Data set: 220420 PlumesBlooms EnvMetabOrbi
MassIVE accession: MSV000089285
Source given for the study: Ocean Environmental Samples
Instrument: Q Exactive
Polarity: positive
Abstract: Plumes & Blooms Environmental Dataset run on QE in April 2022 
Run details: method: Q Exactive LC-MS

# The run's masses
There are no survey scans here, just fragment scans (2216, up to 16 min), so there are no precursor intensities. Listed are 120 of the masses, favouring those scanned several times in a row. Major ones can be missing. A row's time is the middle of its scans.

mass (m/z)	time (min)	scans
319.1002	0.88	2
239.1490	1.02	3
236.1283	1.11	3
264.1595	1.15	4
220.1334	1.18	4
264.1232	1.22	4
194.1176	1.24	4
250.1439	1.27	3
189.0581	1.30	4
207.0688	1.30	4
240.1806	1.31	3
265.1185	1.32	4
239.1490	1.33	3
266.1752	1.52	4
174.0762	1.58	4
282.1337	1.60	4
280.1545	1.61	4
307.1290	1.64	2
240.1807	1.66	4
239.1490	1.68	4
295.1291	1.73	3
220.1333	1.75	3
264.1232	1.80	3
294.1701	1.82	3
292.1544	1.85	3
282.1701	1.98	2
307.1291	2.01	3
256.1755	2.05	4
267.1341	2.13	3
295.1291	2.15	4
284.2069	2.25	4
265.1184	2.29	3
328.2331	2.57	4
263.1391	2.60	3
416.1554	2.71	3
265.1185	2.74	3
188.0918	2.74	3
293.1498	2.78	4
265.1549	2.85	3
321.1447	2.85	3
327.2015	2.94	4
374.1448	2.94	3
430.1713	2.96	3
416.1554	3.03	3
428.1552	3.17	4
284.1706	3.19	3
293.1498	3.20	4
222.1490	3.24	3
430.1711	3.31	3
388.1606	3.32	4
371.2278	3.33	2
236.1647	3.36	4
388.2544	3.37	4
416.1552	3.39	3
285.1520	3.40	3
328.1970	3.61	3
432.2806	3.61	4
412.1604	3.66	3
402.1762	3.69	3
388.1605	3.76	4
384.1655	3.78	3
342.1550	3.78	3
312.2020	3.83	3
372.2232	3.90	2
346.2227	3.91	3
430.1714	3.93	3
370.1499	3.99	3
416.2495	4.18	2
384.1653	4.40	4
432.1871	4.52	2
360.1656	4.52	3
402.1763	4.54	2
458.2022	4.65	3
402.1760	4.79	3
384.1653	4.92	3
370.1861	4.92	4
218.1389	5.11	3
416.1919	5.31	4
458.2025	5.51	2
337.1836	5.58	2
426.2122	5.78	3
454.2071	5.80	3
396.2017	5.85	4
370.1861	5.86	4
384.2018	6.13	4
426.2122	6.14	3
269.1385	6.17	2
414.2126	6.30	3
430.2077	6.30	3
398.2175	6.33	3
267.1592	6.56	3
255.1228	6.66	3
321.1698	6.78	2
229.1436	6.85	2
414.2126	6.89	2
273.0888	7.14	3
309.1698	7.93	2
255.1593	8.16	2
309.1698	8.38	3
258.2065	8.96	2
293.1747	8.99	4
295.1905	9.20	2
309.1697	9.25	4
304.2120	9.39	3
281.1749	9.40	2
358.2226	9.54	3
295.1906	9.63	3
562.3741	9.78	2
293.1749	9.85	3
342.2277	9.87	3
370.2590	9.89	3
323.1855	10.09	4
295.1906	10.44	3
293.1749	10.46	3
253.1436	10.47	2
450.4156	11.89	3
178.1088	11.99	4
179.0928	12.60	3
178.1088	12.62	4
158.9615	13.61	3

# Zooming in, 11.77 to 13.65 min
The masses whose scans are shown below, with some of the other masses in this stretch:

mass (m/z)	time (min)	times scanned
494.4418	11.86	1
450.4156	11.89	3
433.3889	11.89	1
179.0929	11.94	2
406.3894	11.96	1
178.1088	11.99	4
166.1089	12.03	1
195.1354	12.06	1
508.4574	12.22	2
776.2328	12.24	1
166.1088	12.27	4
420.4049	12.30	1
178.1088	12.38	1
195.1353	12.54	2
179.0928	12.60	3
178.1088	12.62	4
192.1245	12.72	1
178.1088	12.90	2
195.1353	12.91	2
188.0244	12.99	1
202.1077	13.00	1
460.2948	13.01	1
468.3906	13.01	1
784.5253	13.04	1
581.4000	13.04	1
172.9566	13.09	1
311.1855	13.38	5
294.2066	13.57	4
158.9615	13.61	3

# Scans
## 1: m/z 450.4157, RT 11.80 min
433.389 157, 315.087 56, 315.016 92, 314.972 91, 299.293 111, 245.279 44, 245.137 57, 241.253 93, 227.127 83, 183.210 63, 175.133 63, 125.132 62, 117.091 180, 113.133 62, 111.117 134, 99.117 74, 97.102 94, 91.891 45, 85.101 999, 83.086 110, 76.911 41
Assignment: Ion C25H56NO5+, likely [M+NH4]+ of C25H52O5; structure open. Estimated probability 0.95. Likely class: Organooxygen compounds.
Ranked candidates for C25H52O5 [M+NH4]+:
  CCCCCCCCCCCCCOCC(C)OCC(C)OCC(C)OCC(C)O (in silico) (17%)
  CC(C)CCCCCCCCCCOCC(C)OCC(C)OCC(C)OCC(C)O (in silico) (3%)
  none of these (80%)
Peaks:
  433.389 C25H53O5+ loss of NH3
  241.253 C16H33O+
  183.210 C13H27+
  175.133 C9H19O3+
  125.132 C9H17+
  117.091 C6H13O2+
  113.133 C8H17+
  111.117 C8H15+
  99.117 C7H15+
  97.102 C7H13+
  85.101 C6H13+
  83.086 C6H11+

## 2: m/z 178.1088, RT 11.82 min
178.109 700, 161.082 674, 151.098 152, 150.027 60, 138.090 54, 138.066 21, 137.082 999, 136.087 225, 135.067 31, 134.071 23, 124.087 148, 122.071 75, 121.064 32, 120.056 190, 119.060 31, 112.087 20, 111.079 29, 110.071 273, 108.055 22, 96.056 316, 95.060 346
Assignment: The ion is C8H12N5+. Estimated probability 1.00.
Peaks:
  178.109 precursor
  161.082 C8H9N4+ loss of NH3
  151.098 C7H11N4+ loss of HCN
  137.082 C6H9N4+ loss of C2H3N
  136.087 C7H10N3+ loss of CH2N2
  124.087 C6H10N3+ loss of C2H2N2
  122.071 C6H8N3+ loss of C2H4N2
  120.056 C6H6N3+ loss of C2H6N2
  110.071 C5H8N3+ loss of C3H4N2
  96.056 C4H6N3+ loss of C4H6N2
  95.060 C5H7N2+ loss of C3H5N3

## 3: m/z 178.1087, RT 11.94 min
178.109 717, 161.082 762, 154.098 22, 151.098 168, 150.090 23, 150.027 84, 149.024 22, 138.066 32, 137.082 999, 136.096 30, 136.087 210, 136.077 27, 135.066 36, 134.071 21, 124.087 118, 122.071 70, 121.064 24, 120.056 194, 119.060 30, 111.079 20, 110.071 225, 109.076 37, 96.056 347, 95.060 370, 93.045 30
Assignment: The ion is C8H12N5+. Estimated probability 1.00.
Peaks:
  178.109 precursor
  161.082 C8H9N4+ loss of NH3
  151.098 C7H11N4+ loss of HCN
  137.082 C6H9N4+ loss of C2H3N
  136.087 C7H10N3+ loss of CH2N2
  124.087 C6H10N3+ loss of C2H2N2
  122.071 C6H8N3+ loss of C2H4N2
  120.056 C6H6N3+ loss of C2H6N2
  110.071 C5H8N3+ loss of C3H4N2
  96.056 C4H6N3+ loss of C4H6N2
  95.060 C5H7N2+ loss of C3H5N3

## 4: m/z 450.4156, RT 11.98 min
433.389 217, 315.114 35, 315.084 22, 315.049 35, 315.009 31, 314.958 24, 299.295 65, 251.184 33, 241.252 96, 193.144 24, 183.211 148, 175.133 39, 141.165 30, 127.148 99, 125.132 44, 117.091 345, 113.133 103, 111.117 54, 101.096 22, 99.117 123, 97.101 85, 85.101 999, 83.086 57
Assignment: Ion C25H56NO5+, likely [M+NH4]+ of C25H52O5; structure open. Estimated probability 0.97. Likely class: Organooxygen compounds.
Ranked candidates for C25H52O5 [M+NH4]+:
  CCCCCCCCCCCCCOCC(C)OCC(C)OCC(C)OCC(C)O (in silico) (17%)
  CC(C)CCCCCCCCCCOCC(C)OCC(C)OCC(C)OCC(C)O (in silico) (3%)
  none of these (80%)
Peaks:
  433.389 C25H53O5+ loss of NH3
  241.252 C16H33O+
  183.211 C13H27+
  127.148 C9H19+
  125.132 C9H17+
  117.091 C6H13O2+
  113.133 C8H17+
  111.117 C8H15+
  99.117 C7H15+
  97.101 C7H13+
  85.101 C6H13+
  83.086 C6H11+

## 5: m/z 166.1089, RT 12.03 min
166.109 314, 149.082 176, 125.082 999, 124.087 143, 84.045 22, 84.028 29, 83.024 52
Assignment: The ion is C7H12N5+. Estimated probability 1.00.
Peaks:
  166.109 precursor
  149.082 C7H9N4+ loss of NH3
  125.082 C5H9N4+ loss of C2H3N
  124.087 C6H10N3+ loss of CH2N2

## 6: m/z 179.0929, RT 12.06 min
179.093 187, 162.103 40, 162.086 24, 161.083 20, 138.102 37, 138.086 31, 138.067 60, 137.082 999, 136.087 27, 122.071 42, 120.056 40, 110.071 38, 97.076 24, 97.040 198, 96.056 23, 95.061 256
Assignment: The ion is C8H11N4O+. Estimated probability 0.96.
Peaks:
  179.093 precursor
  138.067 C6H8N3O+ loss of C2H3N
  137.082 C6H9N4+ loss of C2H2O
  122.071 C6H8N3+ loss of C2H3NO
  120.056 C6H6N3+ loss of C2H5NO
  97.040 C4H5N2O+ loss of C4H6N2
  95.061 C5H7N2+ loss of C3H4N2O

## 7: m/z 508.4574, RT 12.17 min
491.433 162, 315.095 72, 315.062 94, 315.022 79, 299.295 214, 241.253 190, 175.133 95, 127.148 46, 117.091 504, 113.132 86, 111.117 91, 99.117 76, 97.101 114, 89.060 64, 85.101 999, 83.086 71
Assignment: Ion C28H62NO6+, likely [M+NH4]+ of C28H58O6; structure open. Estimated probability 0.97. Likely class: Organooxygen compounds.
Ranked candidates for C28H58O6 [M+NH4]+:
  CCCCCCCCCCCCCOCC(C)OCC(C)OCC(C)OCC(C)OCC(C)O (in silico) (17%)
  none of these (83%)
Peaks:
  491.433 C28H59O6+ loss of NH3
  241.253 C16H33O+
  175.133 C9H19O3+
  127.148 C9H19+
  117.091 C6H13O2+
  113.132 C8H17+
  111.117 C8H15+
  99.117 C7H15+
  97.101 C7H13+
  85.101 C6H13+
  83.086 C6H11+

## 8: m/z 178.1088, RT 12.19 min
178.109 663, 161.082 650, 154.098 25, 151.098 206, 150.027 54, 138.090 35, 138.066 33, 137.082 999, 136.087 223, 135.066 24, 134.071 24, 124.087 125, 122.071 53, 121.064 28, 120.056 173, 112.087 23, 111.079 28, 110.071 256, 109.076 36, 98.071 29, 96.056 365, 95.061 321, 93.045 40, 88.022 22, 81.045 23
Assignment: The ion is C8H12N5+. Estimated probability 1.00.
Peaks:
  178.109 precursor
  161.082 C8H9N4+ loss of NH3
  151.098 C7H11N4+ loss of HCN
  137.082 C6H9N4+ loss of C2H3N
  136.087 C7H10N3+ loss of CH2N2
  124.087 C6H10N3+ loss of C2H2N2
  122.071 C6H8N3+ loss of C2H4N2
  120.056 C6H6N3+ loss of C2H6N2
  110.071 C5H8N3+ loss of C3H4N2
  96.056 C4H6N3+ loss of C4H6N2
  95.061 C5H7N2+ loss of C3H5N3

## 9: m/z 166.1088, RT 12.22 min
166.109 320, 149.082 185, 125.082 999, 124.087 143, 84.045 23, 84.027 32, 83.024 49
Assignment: The ion is C7H12N5+. Estimated probability 1.00.
Peaks:
  166.109 precursor
  149.082 C7H9N4+ loss of NH3
  125.082 C5H9N4+ loss of C2H3N
  124.087 C6H10N3+ loss of CH2N2

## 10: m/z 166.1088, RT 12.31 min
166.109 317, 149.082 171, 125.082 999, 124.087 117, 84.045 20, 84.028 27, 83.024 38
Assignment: The ion is C7H12N5+. Estimated probability 1.00.
Peaks:
  166.109 precursor
  149.082 C7H9N4+ loss of NH3
  125.082 C5H9N4+ loss of C2H3N
  124.087 C6H10N3+ loss of CH2N2

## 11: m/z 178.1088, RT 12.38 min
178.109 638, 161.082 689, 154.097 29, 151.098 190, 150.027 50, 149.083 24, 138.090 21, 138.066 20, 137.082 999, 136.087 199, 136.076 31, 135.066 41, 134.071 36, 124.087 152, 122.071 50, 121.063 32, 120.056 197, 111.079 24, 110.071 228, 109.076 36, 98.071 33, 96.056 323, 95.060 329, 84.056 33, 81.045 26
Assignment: The ion is C8H12N5+. Estimated probability 1.00.
Peaks:
  178.109 precursor
  161.082 C8H9N4+ loss of NH3
  151.098 C7H11N4+ loss of HCN
  137.082 C6H9N4+ loss of C2H3N
  136.087 C7H10N3+ loss of CH2N2
  135.066 C6H7N4+ loss of C2H5N
  124.087 C6H10N3+ loss of C2H2N2
  122.071 C6H8N3+ loss of C2H4N2
  120.056 C6H6N3+ loss of C2H6N2
  110.071 C5H8N3+ loss of C3H4N2
  96.056 C4H6N3+ loss of C4H6N2
  95.060 C5H7N2+ loss of C3H5N3

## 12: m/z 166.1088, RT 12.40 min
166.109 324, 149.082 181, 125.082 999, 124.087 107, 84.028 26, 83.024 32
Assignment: The ion is C7H12N5+. Estimated probability 1.00.
Peaks:
  166.109 precursor
  149.082 C7H9N4+ loss of NH3
  125.082 C5H9N4+ loss of C2H3N
  124.087 C6H10N3+ loss of CH2N2

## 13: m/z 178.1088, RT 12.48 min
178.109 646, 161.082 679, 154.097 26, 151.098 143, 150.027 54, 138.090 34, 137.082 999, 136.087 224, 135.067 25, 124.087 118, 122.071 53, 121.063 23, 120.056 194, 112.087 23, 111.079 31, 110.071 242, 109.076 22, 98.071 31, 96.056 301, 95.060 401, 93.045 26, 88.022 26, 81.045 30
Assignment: The ion is C8H12N5+. Estimated probability 1.00.
Peaks:
  178.109 precursor
  161.082 C8H9N4+ loss of NH3
  151.098 C7H11N4+ loss of HCN
  137.082 C6H9N4+ loss of C2H3N
  136.087 C7H10N3+ loss of CH2N2
  124.087 C6H10N3+ loss of C2H2N2
  122.071 C6H8N3+ loss of C2H4N2
  120.056 C6H6N3+ loss of C2H6N2
  110.071 C5H8N3+ loss of C3H4N2
  96.056 C4H6N3+ loss of C4H6N2
  95.060 C5H7N2+ loss of C3H5N3

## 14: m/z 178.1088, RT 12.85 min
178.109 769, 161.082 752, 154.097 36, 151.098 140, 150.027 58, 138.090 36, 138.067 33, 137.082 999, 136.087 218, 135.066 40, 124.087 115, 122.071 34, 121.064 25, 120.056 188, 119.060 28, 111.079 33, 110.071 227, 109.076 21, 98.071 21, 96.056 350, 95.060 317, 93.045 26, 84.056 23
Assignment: The ion is C8H12N5+. Estimated probability 1.00.
Peaks:
  178.109 precursor
  161.082 C8H9N4+ loss of NH3
  151.098 C7H11N4+ loss of HCN
  137.082 C6H9N4+ loss of C2H3N
  136.087 C7H10N3+ loss of CH2N2
  124.087 C6H10N3+ loss of C2H2N2
  120.056 C6H6N3+ loss of C2H6N2
  110.071 C5H8N3+ loss of C3H4N2
  96.056 C4H6N3+ loss of C4H6N2
  95.060 C5H7N2+ loss of C3H5N3

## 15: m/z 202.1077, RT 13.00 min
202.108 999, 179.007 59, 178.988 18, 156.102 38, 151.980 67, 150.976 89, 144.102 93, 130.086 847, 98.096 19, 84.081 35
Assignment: The ion is C9H16NO4+. Estimated probability 0.97.
Peaks:
  202.108 precursor
  156.102 C8H14NO2+ loss of CH2O2
  144.102 C7H14NO2+ loss of C2H2O2
  130.086 C6H12NO2+ loss of C3H4O2
  84.081 C5H10N+ loss of C4H6O4

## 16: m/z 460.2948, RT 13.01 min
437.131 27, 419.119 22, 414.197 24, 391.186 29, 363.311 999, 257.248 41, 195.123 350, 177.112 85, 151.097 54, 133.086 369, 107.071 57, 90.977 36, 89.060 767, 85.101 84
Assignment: Ion C20H46NO8S+, likely [M+NH4]+ of C20H42O8S; structure open. Estimated probability 0.99. Likely class: Organic sulfuric acids and derivatives.
Peaks:
  363.311 C20H43O5+ loss of H3NO3S
  257.248 C16H33O2+
  195.123 C8H19O5+
  177.112 C8H17O4+
  151.097 C6H15O4+
  133.086 C6H13O3+
  107.071 C4H11O3+
  89.060 C4H9O2+
  85.101 C6H13+

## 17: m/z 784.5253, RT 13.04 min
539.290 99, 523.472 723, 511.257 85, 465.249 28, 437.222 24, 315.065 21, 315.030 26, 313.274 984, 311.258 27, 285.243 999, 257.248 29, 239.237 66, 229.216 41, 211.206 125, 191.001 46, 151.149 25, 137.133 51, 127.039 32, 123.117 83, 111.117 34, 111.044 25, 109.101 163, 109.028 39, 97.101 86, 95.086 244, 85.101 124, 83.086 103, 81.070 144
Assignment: Level 3: SQDG 14:0_16:0 | C39H74O12S | [M+NH4]+.
Peaks:
  539.290 C25H47O10S+
  523.472 C33H63O4+
  511.257 C23H43O10S+
  313.274 C19H37O3+
  285.243 C17H33O3+
  239.237 C16H31O+
  229.216 C14H29O2+
  211.206 C14H27O+
  191.001 C6H7O5S+
  137.133 C10H17+
  123.117 C9H15+
  109.101 C8H13+
  97.101 C7H13+
  95.086 C7H11+
  85.101 C6H13+
  83.086 C6H11+
  81.070 C6H9+

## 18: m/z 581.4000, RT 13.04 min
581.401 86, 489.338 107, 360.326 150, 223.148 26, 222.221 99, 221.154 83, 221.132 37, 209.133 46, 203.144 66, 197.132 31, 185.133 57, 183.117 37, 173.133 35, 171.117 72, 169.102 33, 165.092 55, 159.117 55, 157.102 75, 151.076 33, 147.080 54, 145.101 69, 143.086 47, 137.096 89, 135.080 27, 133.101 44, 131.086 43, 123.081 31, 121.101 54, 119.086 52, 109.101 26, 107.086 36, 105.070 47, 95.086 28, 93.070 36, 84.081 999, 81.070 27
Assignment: Fragments with one fitting formula: 171.117 C13H15+, 159.117 C12H15+, 157.102 C12H13+, 147.080 C10H11O+, 145.101 C11H13+, 137.096 C9H13O+, 121.101 C9H13+, 119.086 C9H11+, 84.081 C5H10N+. Formula: undetermined. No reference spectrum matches.

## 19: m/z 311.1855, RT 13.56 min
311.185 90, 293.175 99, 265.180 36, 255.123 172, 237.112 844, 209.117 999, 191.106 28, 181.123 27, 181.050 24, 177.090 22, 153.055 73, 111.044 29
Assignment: Ion C17H27O5+, likely [M+H]+ of C17H26O5; structure open. Estimated probability 0.83.
Peaks:
  311.185 precursor
  293.175 C17H25O4+ loss of H2O
  255.123 C13H19O5+ loss of C4H8
  237.112 C13H17O4+ loss of C4H10O
  209.117 C12H17O3+ loss of C5H10O2
  153.055 C8H9O3+ loss of C9H18O2

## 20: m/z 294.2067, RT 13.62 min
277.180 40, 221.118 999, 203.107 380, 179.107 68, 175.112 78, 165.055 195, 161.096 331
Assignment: The ion is C17H28NO3+. Estimated probability 1.00. Likely class: Benzene and substituted derivatives.
Peaks:
  221.118 C13H17O3+ loss of C4H11N
  179.107 C11H15O2+ loss of C6H13NO
  175.112 C12H15O+ loss of C5H13NO2
  165.055 C9H9O3+ loss of C8H19N
  161.096 C11H13O+ loss of C6H15NO2

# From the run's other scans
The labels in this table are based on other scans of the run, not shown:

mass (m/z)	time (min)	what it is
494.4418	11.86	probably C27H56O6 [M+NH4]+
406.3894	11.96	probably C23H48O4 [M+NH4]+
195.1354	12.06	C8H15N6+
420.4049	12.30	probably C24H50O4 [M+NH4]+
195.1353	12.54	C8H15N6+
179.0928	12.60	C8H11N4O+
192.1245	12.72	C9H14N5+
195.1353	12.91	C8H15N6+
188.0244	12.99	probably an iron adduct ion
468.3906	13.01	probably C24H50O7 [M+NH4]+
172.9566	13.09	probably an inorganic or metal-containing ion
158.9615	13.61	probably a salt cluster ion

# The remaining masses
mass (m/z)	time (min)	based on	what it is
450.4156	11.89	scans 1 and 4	probably C25H52O5 [M+NH4]+
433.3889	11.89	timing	probably [M+H]+ of the molecule that gives 450.4156 (C25H52O5)
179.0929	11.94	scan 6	C8H11N4O+
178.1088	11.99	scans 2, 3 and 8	C8H12N5+
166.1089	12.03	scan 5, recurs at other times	C7H12N5+ (perhaps background, or a peak's tail)
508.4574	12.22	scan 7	probably C28H58O6 [M+NH4]+
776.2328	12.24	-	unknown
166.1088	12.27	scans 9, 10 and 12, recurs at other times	C7H12N5+ (perhaps background, or a peak's tail)
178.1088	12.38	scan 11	C8H12N5+
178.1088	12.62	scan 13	C8H12N5+
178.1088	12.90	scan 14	C8H12N5+
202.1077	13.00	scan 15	C9H16NO4+
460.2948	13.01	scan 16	probably C20H42O8S [M+NH4]+
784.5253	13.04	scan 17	SQDG 14:0_16:0, C39H74O12S [M+NH4]+
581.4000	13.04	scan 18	unknown
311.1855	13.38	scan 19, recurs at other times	probably C17H26O5 [M+H]+ (perhaps background, or a peak's tail)
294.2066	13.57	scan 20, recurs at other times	C17H28NO3+ (perhaps background, or a peak's tail)

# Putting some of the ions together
- At 11.89 min, 2 masses probably come from one molecule, C25H52O5: 450.4156 [M+NH4]+ and 433.3889 [M+H]+.